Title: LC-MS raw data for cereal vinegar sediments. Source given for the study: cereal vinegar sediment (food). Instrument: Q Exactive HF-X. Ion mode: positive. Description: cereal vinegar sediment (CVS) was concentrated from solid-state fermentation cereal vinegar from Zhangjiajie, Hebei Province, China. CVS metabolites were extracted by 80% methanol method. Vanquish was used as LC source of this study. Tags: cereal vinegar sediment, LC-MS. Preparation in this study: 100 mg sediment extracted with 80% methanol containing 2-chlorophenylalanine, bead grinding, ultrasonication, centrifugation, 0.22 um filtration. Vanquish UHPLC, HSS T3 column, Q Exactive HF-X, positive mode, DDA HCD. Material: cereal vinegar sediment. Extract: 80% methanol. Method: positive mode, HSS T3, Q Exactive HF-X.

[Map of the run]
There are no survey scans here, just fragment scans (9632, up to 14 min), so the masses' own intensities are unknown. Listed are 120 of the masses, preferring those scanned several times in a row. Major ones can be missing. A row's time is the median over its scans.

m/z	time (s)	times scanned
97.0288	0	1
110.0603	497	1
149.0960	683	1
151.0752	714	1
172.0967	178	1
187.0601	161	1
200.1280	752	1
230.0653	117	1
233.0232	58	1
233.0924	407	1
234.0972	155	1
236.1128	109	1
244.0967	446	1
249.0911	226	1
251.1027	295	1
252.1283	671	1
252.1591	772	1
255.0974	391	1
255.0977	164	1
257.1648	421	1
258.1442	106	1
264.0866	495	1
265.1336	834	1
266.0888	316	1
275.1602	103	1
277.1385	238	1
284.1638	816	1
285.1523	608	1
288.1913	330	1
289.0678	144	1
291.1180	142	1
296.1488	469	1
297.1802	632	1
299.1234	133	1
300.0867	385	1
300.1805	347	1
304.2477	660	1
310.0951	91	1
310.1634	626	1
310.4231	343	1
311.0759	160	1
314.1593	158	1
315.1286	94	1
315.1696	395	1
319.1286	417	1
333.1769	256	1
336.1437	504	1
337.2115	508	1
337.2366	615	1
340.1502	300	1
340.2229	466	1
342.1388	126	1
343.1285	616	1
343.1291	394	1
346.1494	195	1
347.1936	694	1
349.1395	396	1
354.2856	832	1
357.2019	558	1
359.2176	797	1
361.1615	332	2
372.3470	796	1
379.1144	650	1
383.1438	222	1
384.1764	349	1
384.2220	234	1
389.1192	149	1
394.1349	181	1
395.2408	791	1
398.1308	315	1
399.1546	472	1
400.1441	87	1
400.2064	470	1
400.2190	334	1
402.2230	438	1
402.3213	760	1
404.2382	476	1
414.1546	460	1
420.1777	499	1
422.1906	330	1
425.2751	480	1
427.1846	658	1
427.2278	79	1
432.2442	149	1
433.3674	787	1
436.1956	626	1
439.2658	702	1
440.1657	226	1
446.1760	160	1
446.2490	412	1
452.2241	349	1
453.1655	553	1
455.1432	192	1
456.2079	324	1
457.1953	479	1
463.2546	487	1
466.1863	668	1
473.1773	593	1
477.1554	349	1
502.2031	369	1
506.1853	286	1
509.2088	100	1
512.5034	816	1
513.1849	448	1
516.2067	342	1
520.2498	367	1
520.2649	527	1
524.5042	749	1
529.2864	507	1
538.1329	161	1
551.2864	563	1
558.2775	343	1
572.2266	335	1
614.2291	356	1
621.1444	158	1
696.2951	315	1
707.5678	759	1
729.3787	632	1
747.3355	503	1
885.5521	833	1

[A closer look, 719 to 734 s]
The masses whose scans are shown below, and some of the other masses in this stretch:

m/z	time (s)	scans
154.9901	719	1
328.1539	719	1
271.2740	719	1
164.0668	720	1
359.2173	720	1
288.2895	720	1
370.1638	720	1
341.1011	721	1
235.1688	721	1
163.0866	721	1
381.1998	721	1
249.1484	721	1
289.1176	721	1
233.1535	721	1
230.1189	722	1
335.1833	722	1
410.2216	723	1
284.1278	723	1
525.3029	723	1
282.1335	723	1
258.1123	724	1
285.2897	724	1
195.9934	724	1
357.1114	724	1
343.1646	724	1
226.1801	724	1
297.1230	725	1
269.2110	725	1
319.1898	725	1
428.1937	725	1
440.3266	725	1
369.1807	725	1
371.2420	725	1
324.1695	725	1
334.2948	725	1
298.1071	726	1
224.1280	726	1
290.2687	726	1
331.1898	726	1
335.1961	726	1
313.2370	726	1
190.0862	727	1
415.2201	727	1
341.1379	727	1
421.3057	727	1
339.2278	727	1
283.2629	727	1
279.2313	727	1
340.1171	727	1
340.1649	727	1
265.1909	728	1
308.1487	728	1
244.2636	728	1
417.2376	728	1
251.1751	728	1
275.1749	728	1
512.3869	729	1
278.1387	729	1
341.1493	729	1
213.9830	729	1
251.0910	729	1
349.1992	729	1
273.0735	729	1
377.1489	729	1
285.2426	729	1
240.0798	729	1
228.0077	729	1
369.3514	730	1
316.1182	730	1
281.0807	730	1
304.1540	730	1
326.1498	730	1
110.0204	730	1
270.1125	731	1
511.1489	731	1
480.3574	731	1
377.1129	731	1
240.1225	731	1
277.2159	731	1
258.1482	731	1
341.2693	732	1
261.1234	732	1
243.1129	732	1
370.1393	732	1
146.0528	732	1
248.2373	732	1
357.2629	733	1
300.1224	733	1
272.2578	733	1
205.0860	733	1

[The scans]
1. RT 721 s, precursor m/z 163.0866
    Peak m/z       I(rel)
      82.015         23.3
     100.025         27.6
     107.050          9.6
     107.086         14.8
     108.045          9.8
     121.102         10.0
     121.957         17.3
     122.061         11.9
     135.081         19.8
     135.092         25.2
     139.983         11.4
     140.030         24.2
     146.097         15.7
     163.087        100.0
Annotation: Best ion formula, uncertain: C9H11N2O+.

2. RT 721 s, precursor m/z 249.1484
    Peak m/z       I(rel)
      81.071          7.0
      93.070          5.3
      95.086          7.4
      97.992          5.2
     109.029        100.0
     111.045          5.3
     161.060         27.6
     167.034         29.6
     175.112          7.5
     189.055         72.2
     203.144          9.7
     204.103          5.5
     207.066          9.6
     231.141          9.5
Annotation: Composition C15H21O3+; not identified further. Confidence 1.00.
Peaks:
- 81.071 C6H9+
- 93.070 C7H9+
- 95.086 C7H11+
- 109.029 C6H5O2+
- 111.045 C6H7O2+
- 161.060 C10H9O2+ (C5H12O lost)
- 175.112 C12H15O+ (C3H6O2 lost)
- 203.144 C14H19O+ (CH2O2 lost)

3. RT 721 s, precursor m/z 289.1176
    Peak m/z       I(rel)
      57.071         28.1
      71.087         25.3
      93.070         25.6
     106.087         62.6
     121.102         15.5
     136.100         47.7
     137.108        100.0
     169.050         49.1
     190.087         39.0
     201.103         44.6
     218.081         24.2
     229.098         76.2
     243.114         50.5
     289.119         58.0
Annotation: Neutral losses: CH2O2 to 243.114, C2H4O2 to 229.098. Tentative formulas, best first: C15H17N2O4+, score 0.75. If right, neutral C15H16N2O4, [M+H]+. Assuming C15H17N2O4+: assigned product ions: 243.114 C14H15N2O2+, 229.098 C13H13N2O2+, 201.103 C12H13N2O+, 190.087 C11H12NO2+, 169.050 C8H9O4+, 137.108 C8H13N2+, 121.102 C9H13+, 93.070 C7H9+, 71.087 C5H11+, 57.071 C4H9+. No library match.

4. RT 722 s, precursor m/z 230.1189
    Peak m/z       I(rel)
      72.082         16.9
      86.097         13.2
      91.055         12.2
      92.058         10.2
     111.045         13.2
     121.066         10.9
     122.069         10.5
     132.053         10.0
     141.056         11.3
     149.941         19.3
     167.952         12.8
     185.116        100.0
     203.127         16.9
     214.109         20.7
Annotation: Low-mass fragments fit 121.066 C8H9O+, 111.045 C6H7O2+, 91.055 C7H7+, 72.082 C4H10N+. No confident formula. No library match.

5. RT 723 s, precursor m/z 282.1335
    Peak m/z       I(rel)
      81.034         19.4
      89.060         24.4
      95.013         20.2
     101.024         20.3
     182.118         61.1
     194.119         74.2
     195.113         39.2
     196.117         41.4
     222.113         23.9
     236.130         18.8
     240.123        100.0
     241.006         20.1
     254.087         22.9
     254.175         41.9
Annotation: Composition C14H20NO5+; not identified further. Confidence 0.96.
Peaks:
- 81.034 C5H5O+
- 89.060 C4H9O2+
- 95.013 C5H3O2+
- 101.024 C4H5O3+
- 182.118 C10H16NO2+
- 194.119 C11H16NO2+ (C3H4O3 lost)
- 222.113 C12H16NO3+ (C2H4O2 lost)
- 236.130 C13H18NO3+ (CH2O2 lost)
- 240.123 C12H18NO4+ (C2H2O lost)

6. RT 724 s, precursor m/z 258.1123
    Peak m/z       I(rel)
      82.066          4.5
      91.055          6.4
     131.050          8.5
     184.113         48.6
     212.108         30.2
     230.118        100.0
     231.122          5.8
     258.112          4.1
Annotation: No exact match. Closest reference: Indole-3-pyrubate, O=C(O)C(=O)Cc1c[nH]c2ccccc12 ([M+H]+ 204.0655), shifted by +54.0470 (+C4H6). Likely C15H15NO3, observed as [M+H]+. The formula is firmer than the structure.
Peaks:
- 131.050 C9H7O+
- 184.113 C13H14N+ (C2H2O3 lost)
- 212.108 C14H14NO+ (CH2O2 lost)
- 230.118 C14H16NO2+ (CO lost)
- 258.112 precursor

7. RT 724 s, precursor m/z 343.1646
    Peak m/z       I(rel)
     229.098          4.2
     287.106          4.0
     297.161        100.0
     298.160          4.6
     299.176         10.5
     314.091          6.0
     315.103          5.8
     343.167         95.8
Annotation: Neutral losses: CO2 to 299.176, CH2O2 to 297.161. Tentative formulas, best first: C19H23N2O4+, score 0.93. If right, neutral C19H22N2O4, [M+H]+. Assuming C19H23N2O4+: peaks explained: 299.176 C18H23N2O2+, 297.161 C18H21N2O2+, 229.098 C13H13N2O2+. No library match.

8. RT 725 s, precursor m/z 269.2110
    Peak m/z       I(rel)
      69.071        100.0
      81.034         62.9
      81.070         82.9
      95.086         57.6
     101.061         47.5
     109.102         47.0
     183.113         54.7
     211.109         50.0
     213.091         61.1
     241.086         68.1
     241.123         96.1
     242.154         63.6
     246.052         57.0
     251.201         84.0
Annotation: Composition C16H29O3+; not identified further. Confidence 0.99.
Peaks:
- 69.071 C5H9+
- 81.034 C5H5O+
- 81.070 C6H9+
- 95.086 C7H11+
- 101.061 C5H9O2+
- 109.102 C8H13+

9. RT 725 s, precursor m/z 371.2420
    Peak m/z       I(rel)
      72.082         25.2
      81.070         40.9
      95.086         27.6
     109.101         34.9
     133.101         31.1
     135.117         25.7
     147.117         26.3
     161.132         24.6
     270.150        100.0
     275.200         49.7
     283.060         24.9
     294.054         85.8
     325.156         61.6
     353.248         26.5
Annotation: Low-mass fragments fit 133.101 C10H13+, 95.086 C7H11+, 81.070 C6H9+. No confident formula. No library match.

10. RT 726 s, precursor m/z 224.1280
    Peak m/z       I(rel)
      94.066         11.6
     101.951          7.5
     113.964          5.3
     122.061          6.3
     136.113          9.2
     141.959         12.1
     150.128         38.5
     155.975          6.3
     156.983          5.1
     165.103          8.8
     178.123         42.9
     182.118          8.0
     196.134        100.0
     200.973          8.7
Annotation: Composition C12H18NO3+; not identified further. Confidence 1.00. Likely class: Carboxylic acids and derivatives.
Peaks:
- 94.066 C6H8N+
- 122.061 C7H8NO+
- 136.113 C9H14N+ (C3H4O3 lost)
- 150.128 C10H16N+ (C2H2O3 lost)
- 178.123 C11H16NO+ (CH2O2 lost)
- 182.118 C10H16NO2+ (C2H2O lost)
- 196.134 C11H18NO2+ (CO lost)

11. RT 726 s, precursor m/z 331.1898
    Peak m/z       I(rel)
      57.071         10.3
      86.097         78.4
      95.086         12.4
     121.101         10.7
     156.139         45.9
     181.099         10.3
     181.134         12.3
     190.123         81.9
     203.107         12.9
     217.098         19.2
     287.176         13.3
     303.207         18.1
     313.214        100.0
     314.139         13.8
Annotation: Low-mass fragments fit 156.139 C9H18NO+, 121.101 C9H13+, 95.086 C7H11+, 86.097 C5H12N+, 57.071 C4H9+. No confident formula. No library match.

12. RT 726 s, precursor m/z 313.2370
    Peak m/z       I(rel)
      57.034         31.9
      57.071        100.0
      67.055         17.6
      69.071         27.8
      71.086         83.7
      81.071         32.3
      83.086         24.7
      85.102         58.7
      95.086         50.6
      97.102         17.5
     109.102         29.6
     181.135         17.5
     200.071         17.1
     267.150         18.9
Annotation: Composition C18H33O4+; not identified further. Confidence 0.95.
Peaks:
- 57.034 C3H5O+
- 57.071 C4H9+
- 67.055 C5H7+
- 69.071 C5H9+
- 71.086 C5H11+
- 81.071 C6H9+
- 83.086 C6H11+
- 85.102 C6H13+
- 95.086 C7H11+
- 97.102 C7H13+
- 109.102 C8H13+

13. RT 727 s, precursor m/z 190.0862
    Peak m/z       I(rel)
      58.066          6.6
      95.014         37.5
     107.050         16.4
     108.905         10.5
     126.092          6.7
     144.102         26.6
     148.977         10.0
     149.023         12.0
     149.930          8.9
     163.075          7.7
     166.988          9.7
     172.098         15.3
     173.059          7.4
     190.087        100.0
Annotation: Likely formula C11H11NO2 ([M+H]+, ion C11H12NO2+).

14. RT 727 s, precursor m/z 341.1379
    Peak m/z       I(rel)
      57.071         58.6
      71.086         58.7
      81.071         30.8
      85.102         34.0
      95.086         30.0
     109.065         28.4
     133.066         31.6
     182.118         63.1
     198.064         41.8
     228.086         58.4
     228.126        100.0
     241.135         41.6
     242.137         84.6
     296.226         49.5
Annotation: Low-mass fragments fit 109.065 C7H9O+, 95.086 C7H11+, 85.102 C6H13+, 81.071 C6H9+, 71.086 C5H11+. No confident formula. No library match.

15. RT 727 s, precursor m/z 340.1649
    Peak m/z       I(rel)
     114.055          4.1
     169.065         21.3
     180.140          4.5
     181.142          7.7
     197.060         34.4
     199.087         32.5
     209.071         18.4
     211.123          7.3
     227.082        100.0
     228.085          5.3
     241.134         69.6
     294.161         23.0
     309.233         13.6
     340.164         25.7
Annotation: Likely formula C19H21N3O3 ([M+H]+, ion C19H22N3O3+). Confidence 0.84.
Structure candidates for C19H21N3O3 [M+H]+, most likely first:
- CCC(C)C(NC(=O)c1cc2c([nH]c3ccccc32)c(C)n1)C(=O)O: 0.07
- Cc1nc(C(=O)NC(CC(C)C)C(=O)O)cc2c1[nH]c1ccccc12: 0.05
- other: 0.88
Peaks:
- 114.055 C5H8NO2+
- 169.065 C12H9O+
- 180.140 C11H18NO+
- 197.060 C13H9O2+
- 199.087 C12H11N2O+
- 209.071 C13H9N2O+
- 211.123 C14H15N2+
- 227.082 C13H11N2O2+
- 241.134 C15H17N2O+ (C4H5NO2 lost)
- 294.161 C18H20N3O+ (CH2O2 lost)
- 340.164 precursor

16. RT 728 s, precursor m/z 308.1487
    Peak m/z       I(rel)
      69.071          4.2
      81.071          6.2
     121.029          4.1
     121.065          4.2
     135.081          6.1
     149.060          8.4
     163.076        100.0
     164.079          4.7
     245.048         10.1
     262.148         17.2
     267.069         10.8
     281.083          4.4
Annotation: Composition C16H22NO5+; not identified further. Confidence 0.93.
Peaks:
- 69.071 C5H9+
- 81.071 C6H9+
- 121.029 C7H5O2+
- 121.065 C8H9O+
- 135.081 C9H11O+
- 149.060 C9H9O2+
- 163.076 C10H11O2+

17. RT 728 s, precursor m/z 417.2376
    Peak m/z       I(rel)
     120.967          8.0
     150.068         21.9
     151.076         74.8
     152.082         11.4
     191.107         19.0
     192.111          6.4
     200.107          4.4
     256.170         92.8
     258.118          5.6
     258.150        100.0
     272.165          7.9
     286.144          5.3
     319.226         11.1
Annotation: Tentative formulas, best first: C23H33N2O5+, score 0.46. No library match.

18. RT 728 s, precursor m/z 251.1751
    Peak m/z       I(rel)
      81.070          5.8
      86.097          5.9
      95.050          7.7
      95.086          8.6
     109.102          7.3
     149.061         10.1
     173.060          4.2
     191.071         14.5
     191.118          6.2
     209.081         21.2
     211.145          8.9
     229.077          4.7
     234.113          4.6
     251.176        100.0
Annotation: Best ion formula, uncertain: C14H23N2O2+. The call may need more than this one scan. Confidence 0.69.
Peaks:
- 81.070 C6H9+
- 86.097 C5H12N+
- 95.050 C6H7O+
- 95.086 C7H11+
- 109.102 C8H13+
- 149.061 C9H9O2+
- 191.118 C11H15N2O+ (C3H8O lost)
- 211.145 C11H19N2O2+ (C3H4 lost)
- 251.176 precursor

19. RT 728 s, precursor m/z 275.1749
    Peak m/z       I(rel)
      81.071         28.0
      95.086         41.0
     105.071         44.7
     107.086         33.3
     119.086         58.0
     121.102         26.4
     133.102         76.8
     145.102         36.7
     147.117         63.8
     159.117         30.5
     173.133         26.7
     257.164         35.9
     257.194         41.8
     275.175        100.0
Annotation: Best ion formula, uncertain: C16H23N2O2+. Confidence 0.56.
Peaks:
- 81.071 C6H9+
- 95.086 C7H11+
- 105.071 C8H9+
- 107.086 C8H11+
- 119.086 C9H11+
- 121.102 C9H13+
- 133.102 C10H13+
- 145.102 C11H13+
- 147.117 C11H15+
- 159.117 C12H15+
- 173.133 C13H17+
- 275.175 precursor

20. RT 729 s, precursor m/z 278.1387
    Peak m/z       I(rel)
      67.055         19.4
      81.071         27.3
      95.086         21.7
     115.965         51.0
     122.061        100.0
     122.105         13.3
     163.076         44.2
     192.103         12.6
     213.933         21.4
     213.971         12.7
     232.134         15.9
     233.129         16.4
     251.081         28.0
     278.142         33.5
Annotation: Likely formula C15H19NO4 ([M+H]+, ion C15H20NO4+). Confidence 0.84.
Peaks:
- 67.055 C5H7+
- 81.071 C6H9+
- 95.086 C7H11+
- 122.061 C7H8NO+
- 163.076 C10H11O2+
- 192.103 C11H14NO2+ (C4H6O2 lost)
- 232.134 C14H18NO2+ (CH2O2 lost)
- 278.142 precursor

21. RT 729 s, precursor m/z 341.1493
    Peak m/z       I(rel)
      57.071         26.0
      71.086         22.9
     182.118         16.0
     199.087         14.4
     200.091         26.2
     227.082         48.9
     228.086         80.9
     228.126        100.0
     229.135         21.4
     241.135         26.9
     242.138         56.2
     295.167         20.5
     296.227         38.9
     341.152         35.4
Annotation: Likely formula C19H20N2O4 ([M+H]+, ion C19H21N2O4+). Confidence 0.78.
Peaks:
- 57.071 C4H9+
- 71.086 C5H11+
- 182.118 C10H16NO2+
- 199.087 C12H11N2O+
- 227.082 C13H11N2O2+
- 228.126 C14H16N2O+•
- 229.135 C14H17N2O+
- 241.135 C15H17N2O+
- 341.152 precursor

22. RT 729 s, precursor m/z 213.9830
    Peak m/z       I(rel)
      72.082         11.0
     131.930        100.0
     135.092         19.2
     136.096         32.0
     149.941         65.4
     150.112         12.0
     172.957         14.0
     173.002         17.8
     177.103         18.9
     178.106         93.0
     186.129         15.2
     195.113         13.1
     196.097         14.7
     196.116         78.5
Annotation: No confident formula. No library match.

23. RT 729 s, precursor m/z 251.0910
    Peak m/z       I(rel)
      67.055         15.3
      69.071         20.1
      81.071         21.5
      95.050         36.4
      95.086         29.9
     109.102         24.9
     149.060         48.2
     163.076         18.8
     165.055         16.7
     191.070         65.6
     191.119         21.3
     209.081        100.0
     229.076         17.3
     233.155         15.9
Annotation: Likely formula C13H14O5 ([M+H]+, ion C13H15O5+). Confidence 0.84.
Peaks:
- 67.055 C5H7+
- 69.071 C5H9+
- 81.071 C6H9+
- 95.050 C6H7O+
- 95.086 C7H11+
- 149.060 C9H9O2+
- 163.076 C10H11O2+ (C3H4O3 lost)
- 165.055 C9H9O3+ (C4H6O2 lost)
- 191.070 C11H11O3+ (C2H4O2 lost)
- 209.081 C11H13O4+ (C2H2O lost)

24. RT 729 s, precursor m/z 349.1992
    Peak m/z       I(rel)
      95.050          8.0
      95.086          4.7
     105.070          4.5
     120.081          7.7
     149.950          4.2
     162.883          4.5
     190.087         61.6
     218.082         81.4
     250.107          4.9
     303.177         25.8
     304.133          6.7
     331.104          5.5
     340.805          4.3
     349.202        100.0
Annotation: Low-mass fragments fit 120.081 C8H10N+, 105.070 C8H9+, 95.086 C7H11+, 95.050 C6H7O+. No confident formula. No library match.

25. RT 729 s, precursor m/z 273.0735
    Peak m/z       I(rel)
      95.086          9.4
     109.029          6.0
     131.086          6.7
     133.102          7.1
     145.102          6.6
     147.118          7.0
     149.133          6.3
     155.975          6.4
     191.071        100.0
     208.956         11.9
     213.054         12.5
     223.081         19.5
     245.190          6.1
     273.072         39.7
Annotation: Appears at about the same time as scan 23, and together they fit one molecule, C13H14O5, as [M+H]+ there and [M+Na]+ here. The ion is then C13H14NaO5+.
Peaks:
- 95.086 C7H11+
- 109.029 C6H5O2+
- 131.086 C10H11+
- 133.102 C10H13+
- 145.102 C11H13+
- 191.071 C11H11O3+ (C2H3NaO2 lost)
- 213.054 C11H10NaO3+ (C2H4O2 lost)
- 273.072 precursor

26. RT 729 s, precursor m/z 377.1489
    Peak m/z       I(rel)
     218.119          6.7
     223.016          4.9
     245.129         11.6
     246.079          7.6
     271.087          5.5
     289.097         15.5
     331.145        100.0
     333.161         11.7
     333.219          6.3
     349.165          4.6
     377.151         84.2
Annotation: Neutral losses: CO2 to 333.161, CH2O2 to 331.145. Tentative formulas, best first: C22H21N2O4+, score 0.86; C18H27NaO5P+, score 0.11. If right, neutral C22H20N2O4, [M+H]+. Assuming C22H21N2O4+: fragments: 333.161 C21H21N2O2+, 331.145 C21H19N2O2+, 271.087 C18H11N2O+, 245.129 C14H17N2O2+, 218.119 C13H16NO2+. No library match.

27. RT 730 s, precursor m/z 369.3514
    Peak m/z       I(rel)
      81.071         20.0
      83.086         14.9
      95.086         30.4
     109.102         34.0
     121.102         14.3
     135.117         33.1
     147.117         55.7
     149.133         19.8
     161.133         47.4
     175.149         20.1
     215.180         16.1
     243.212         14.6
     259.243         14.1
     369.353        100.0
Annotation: Composition C27H45+; not identified further. Confidence 1.00. Likely class: Steroids and steroid derivatives.
Peaks:
- 81.071 C6H9+
- 83.086 C6H11+
- 95.086 C7H11+
- 109.102 C8H13+
- 121.102 C9H13+
- 135.117 C10H15+
- 147.117 C11H15+
- 149.133 C11H17+
- 161.133 C12H17+
- 175.149 C13H19+
- 215.180 C16H23+
- 243.212 C18H27+
- 259.243 C19H31+
- 369.353 precursor

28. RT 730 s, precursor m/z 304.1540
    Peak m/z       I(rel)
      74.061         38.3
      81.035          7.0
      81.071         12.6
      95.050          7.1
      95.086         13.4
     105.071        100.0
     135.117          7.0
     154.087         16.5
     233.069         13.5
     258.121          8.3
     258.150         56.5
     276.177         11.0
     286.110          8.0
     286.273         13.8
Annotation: Composition C17H22NO4+; not identified further. Confidence 0.99.
Peaks:
- 74.061 C3H8NO+
- 81.035 C5H5O+
- 81.071 C6H9+
- 95.050 C6H7O+
- 95.086 C7H11+
- 105.071 C8H9+
- 135.117 C10H15+
- 154.087 C8H12NO2+
- 233.069 C12H11NO4+•
- 258.150 C16H20NO2+ (CH2O2 lost)

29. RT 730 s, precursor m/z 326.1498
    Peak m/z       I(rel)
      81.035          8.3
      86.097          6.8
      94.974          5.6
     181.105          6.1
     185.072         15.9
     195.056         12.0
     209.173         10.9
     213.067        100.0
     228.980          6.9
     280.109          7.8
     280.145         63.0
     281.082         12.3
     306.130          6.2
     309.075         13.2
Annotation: Likely formula C18H19N3O3 ([M+H]+, ion C18H20N3O3+). Confidence 0.91.
Structure candidates for C18H19N3O3 [M+H]+, most likely first:
- CC(C)CC(NC(=O)c1cc2c(cn1)[nH]c1ccccc12)C(=O)O: 0.21
- CCC(C)C(NC(=O)c1cc2c(cn1)[nH]c1ccccc12)C(=O)O: 0.18
- other: 0.61
Peaks:
- 81.035 C5H5O+
- 86.097 C5H12N+
- 185.072 C11H9N2O+
- 195.056 C12H7N2O+
- 213.067 C12H9N2O2+
- 280.109 C16H14N3O2+ (C2H6O lost)
- 280.145 C17H18N3O+ (CH2O2 lost)

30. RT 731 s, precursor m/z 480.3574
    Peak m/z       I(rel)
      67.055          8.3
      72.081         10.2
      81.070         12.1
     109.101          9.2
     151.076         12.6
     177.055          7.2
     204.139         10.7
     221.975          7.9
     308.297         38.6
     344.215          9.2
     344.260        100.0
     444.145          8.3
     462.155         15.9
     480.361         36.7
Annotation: Low-mass fragments fit 109.101 C8H13+, 81.070 C6H9+, 72.081 C4H10N+, 67.055 C5H7+. Tentative formulas, best first: C30H46N3O2+, score 0.10. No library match.

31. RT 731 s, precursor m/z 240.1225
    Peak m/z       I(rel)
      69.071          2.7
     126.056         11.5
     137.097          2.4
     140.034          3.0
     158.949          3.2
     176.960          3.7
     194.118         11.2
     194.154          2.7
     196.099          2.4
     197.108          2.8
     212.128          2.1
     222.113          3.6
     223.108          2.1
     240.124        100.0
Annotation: Best ion formula, uncertain: C12H18NO4+. Confidence 0.81.
Peaks:
- 69.071 C5H9+
- 126.056 C6H8NO2+
- 137.097 C9H13O+
- 140.034 C6H6NO3+
- 194.118 C11H16NO2+ (CH2O2 lost)
- 212.128 C11H18NO3+ (CO lost)
- 222.113 C12H16NO3+ (H2O lost)
- 240.124 precursor

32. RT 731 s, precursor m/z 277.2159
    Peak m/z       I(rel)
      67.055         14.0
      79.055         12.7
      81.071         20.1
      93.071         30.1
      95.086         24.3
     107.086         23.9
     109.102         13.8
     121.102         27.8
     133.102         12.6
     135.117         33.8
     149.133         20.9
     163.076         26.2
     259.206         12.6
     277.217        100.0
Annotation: Composition C18H29O2+; not identified further. Confidence 1.00.
Peaks:
- 67.055 C5H7+
- 79.055 C6H7+
- 81.071 C6H9+
- 93.071 C7H9+
- 95.086 C7H11+
- 107.086 C8H11+
- 109.102 C8H13+
- 121.102 C9H13+
- 133.102 C10H13+
- 135.117 C10H15+
- 149.133 C11H17+
- 163.076 C10H11O2+
- 259.206 C18H27O+ (H2O lost)
- 277.217 precursor

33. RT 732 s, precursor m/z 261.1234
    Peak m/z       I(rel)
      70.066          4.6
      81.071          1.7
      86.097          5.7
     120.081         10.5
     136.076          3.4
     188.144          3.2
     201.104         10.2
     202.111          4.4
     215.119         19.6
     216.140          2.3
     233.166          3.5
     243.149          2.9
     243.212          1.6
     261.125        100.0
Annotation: Likely formula C14H16N2O3 ([M+H]+, ion C14H17N2O3+). Confidence 0.78.
Peaks:
- 70.066 C4H8N+
- 81.071 C6H9+
- 86.097 C5H12N+
- 120.081 C8H10N+
- 136.076 C8H10NO+
- 201.104 C12H13N2O+ (C2H4O2 lost)
- 202.111 C12H14N2O+•
- 215.119 C13H15N2O+ (CH2O2 lost)
- 261.125 precursor

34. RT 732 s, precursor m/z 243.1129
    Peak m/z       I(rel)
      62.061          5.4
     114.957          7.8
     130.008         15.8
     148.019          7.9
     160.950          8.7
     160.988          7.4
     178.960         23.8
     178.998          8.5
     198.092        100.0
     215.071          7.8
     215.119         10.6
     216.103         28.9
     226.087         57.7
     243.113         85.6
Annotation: Composition C14H15N2O2+; not identified further. Confidence 0.99.
Peaks:
- 62.061 C2H8NO+
- 198.092 C13H12NO+ (CH3NO lost)
- 215.119 C13H15N2O+ (CO lost)
- 216.103 C13H14NO2+ (HCN lost)
- 226.087 C14H12NO2+ (NH3 lost)
- 243.113 precursor

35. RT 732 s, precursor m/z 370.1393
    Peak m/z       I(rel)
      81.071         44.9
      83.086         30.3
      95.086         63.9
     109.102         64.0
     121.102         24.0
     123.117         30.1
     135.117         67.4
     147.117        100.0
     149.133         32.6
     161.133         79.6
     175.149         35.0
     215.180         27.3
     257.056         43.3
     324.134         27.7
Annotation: C19H20N3O5+ fits the precursor's mass; [M+H]+ of C19H19N3O5. Structure not assigned.
Peaks:
- 81.071 C6H9+
- 83.086 C6H11+
- 95.086 C7H11+
- 109.102 C8H13+
- 121.102 C9H13+
- 123.117 C9H15+
- 135.117 C10H15+
- 147.117 C11H15+
- 257.056 C13H9N2O4+

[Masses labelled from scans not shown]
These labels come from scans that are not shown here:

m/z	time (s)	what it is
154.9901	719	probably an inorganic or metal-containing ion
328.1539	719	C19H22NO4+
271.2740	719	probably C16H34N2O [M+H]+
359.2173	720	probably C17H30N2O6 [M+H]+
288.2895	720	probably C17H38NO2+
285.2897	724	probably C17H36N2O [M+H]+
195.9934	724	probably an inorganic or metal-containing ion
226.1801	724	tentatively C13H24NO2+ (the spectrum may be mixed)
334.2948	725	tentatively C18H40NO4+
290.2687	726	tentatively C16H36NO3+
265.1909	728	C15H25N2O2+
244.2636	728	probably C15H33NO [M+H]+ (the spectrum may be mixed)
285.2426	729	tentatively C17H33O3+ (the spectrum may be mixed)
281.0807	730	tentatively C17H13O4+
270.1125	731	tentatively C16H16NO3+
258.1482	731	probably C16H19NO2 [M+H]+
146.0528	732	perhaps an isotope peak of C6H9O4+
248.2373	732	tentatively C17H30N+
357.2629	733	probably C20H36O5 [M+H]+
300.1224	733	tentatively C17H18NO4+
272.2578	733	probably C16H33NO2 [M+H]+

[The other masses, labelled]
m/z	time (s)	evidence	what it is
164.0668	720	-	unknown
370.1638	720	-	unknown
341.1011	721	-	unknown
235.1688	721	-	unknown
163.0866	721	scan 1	tentatively C9H11N2O+
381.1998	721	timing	probably [M+Na]+ of the molecule that gives 359.2173 (C17H30N2O6)
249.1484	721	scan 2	C15H21O3+
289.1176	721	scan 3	unknown
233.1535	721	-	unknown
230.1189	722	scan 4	unknown
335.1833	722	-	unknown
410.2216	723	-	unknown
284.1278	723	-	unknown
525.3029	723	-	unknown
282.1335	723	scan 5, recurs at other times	C14H20NO5+ (perhaps background, or a peak's tail)
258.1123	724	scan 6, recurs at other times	probably C15H15NO3 [M+H]+ (perhaps background, or a peak's tail)
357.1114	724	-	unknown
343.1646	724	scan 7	unknown
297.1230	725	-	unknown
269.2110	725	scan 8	C16H29O3+
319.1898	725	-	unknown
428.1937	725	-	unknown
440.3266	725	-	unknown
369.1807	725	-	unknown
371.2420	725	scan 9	unknown
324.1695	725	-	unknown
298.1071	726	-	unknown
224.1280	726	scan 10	C12H18NO3+
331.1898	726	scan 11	unknown
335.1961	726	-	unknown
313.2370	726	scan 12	C18H33O4+
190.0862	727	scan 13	probably C11H11NO2 [M+H]+
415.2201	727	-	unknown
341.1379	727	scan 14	unknown
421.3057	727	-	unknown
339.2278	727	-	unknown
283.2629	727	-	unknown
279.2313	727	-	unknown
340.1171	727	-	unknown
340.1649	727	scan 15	probably C19H21N3O3 [M+H]+
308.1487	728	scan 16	C16H22NO5+
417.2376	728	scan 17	unknown
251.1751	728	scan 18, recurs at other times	tentatively C14H23N2O2+ (perhaps background, or a peak's tail)
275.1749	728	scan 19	tentatively C16H23N2O2+
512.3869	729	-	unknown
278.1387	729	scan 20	probably C15H19NO4 [M+H]+
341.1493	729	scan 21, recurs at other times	probably C19H20N2O4 [M+H]+ (perhaps background, or a peak's tail)
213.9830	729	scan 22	unknown
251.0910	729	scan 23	probably C13H14O5 [M+H]+
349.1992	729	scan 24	unknown
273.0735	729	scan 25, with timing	probably [M+Na]+ of the molecule that gives 251.0910 (C13H14O5)
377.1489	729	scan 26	unknown
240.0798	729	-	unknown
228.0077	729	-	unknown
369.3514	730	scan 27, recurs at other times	C27H45+ (perhaps background, or a peak's tail)
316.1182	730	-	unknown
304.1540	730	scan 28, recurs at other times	C17H22NO4+ (perhaps background, or a peak's tail)
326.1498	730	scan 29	probably C18H19N3O3 [M+H]+
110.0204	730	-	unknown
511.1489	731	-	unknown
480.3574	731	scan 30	unknown
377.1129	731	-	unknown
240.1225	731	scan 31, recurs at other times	tentatively C12H18NO4+ (perhaps background, or a peak's tail)
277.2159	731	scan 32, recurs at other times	C18H29O2+ (perhaps background, or a peak's tail)
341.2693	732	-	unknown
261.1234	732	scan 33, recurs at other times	probably C14H16N2O3 [M+H]+ (perhaps background, or a peak's tail)
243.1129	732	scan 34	C14H15N2O2+
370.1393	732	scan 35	probably C19H19N3O5 [M+H]+
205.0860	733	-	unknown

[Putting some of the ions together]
- At 720 s, 2 masses probably come from one molecule, C17H30N2O6: 359.2173 [M+H]+ and 381.1998 [M+Na]+.
- At 729 s, 2 masses probably come from one molecule, C13H14O5: 251.0910 [M+H]+ and 273.0735 [M+Na]+.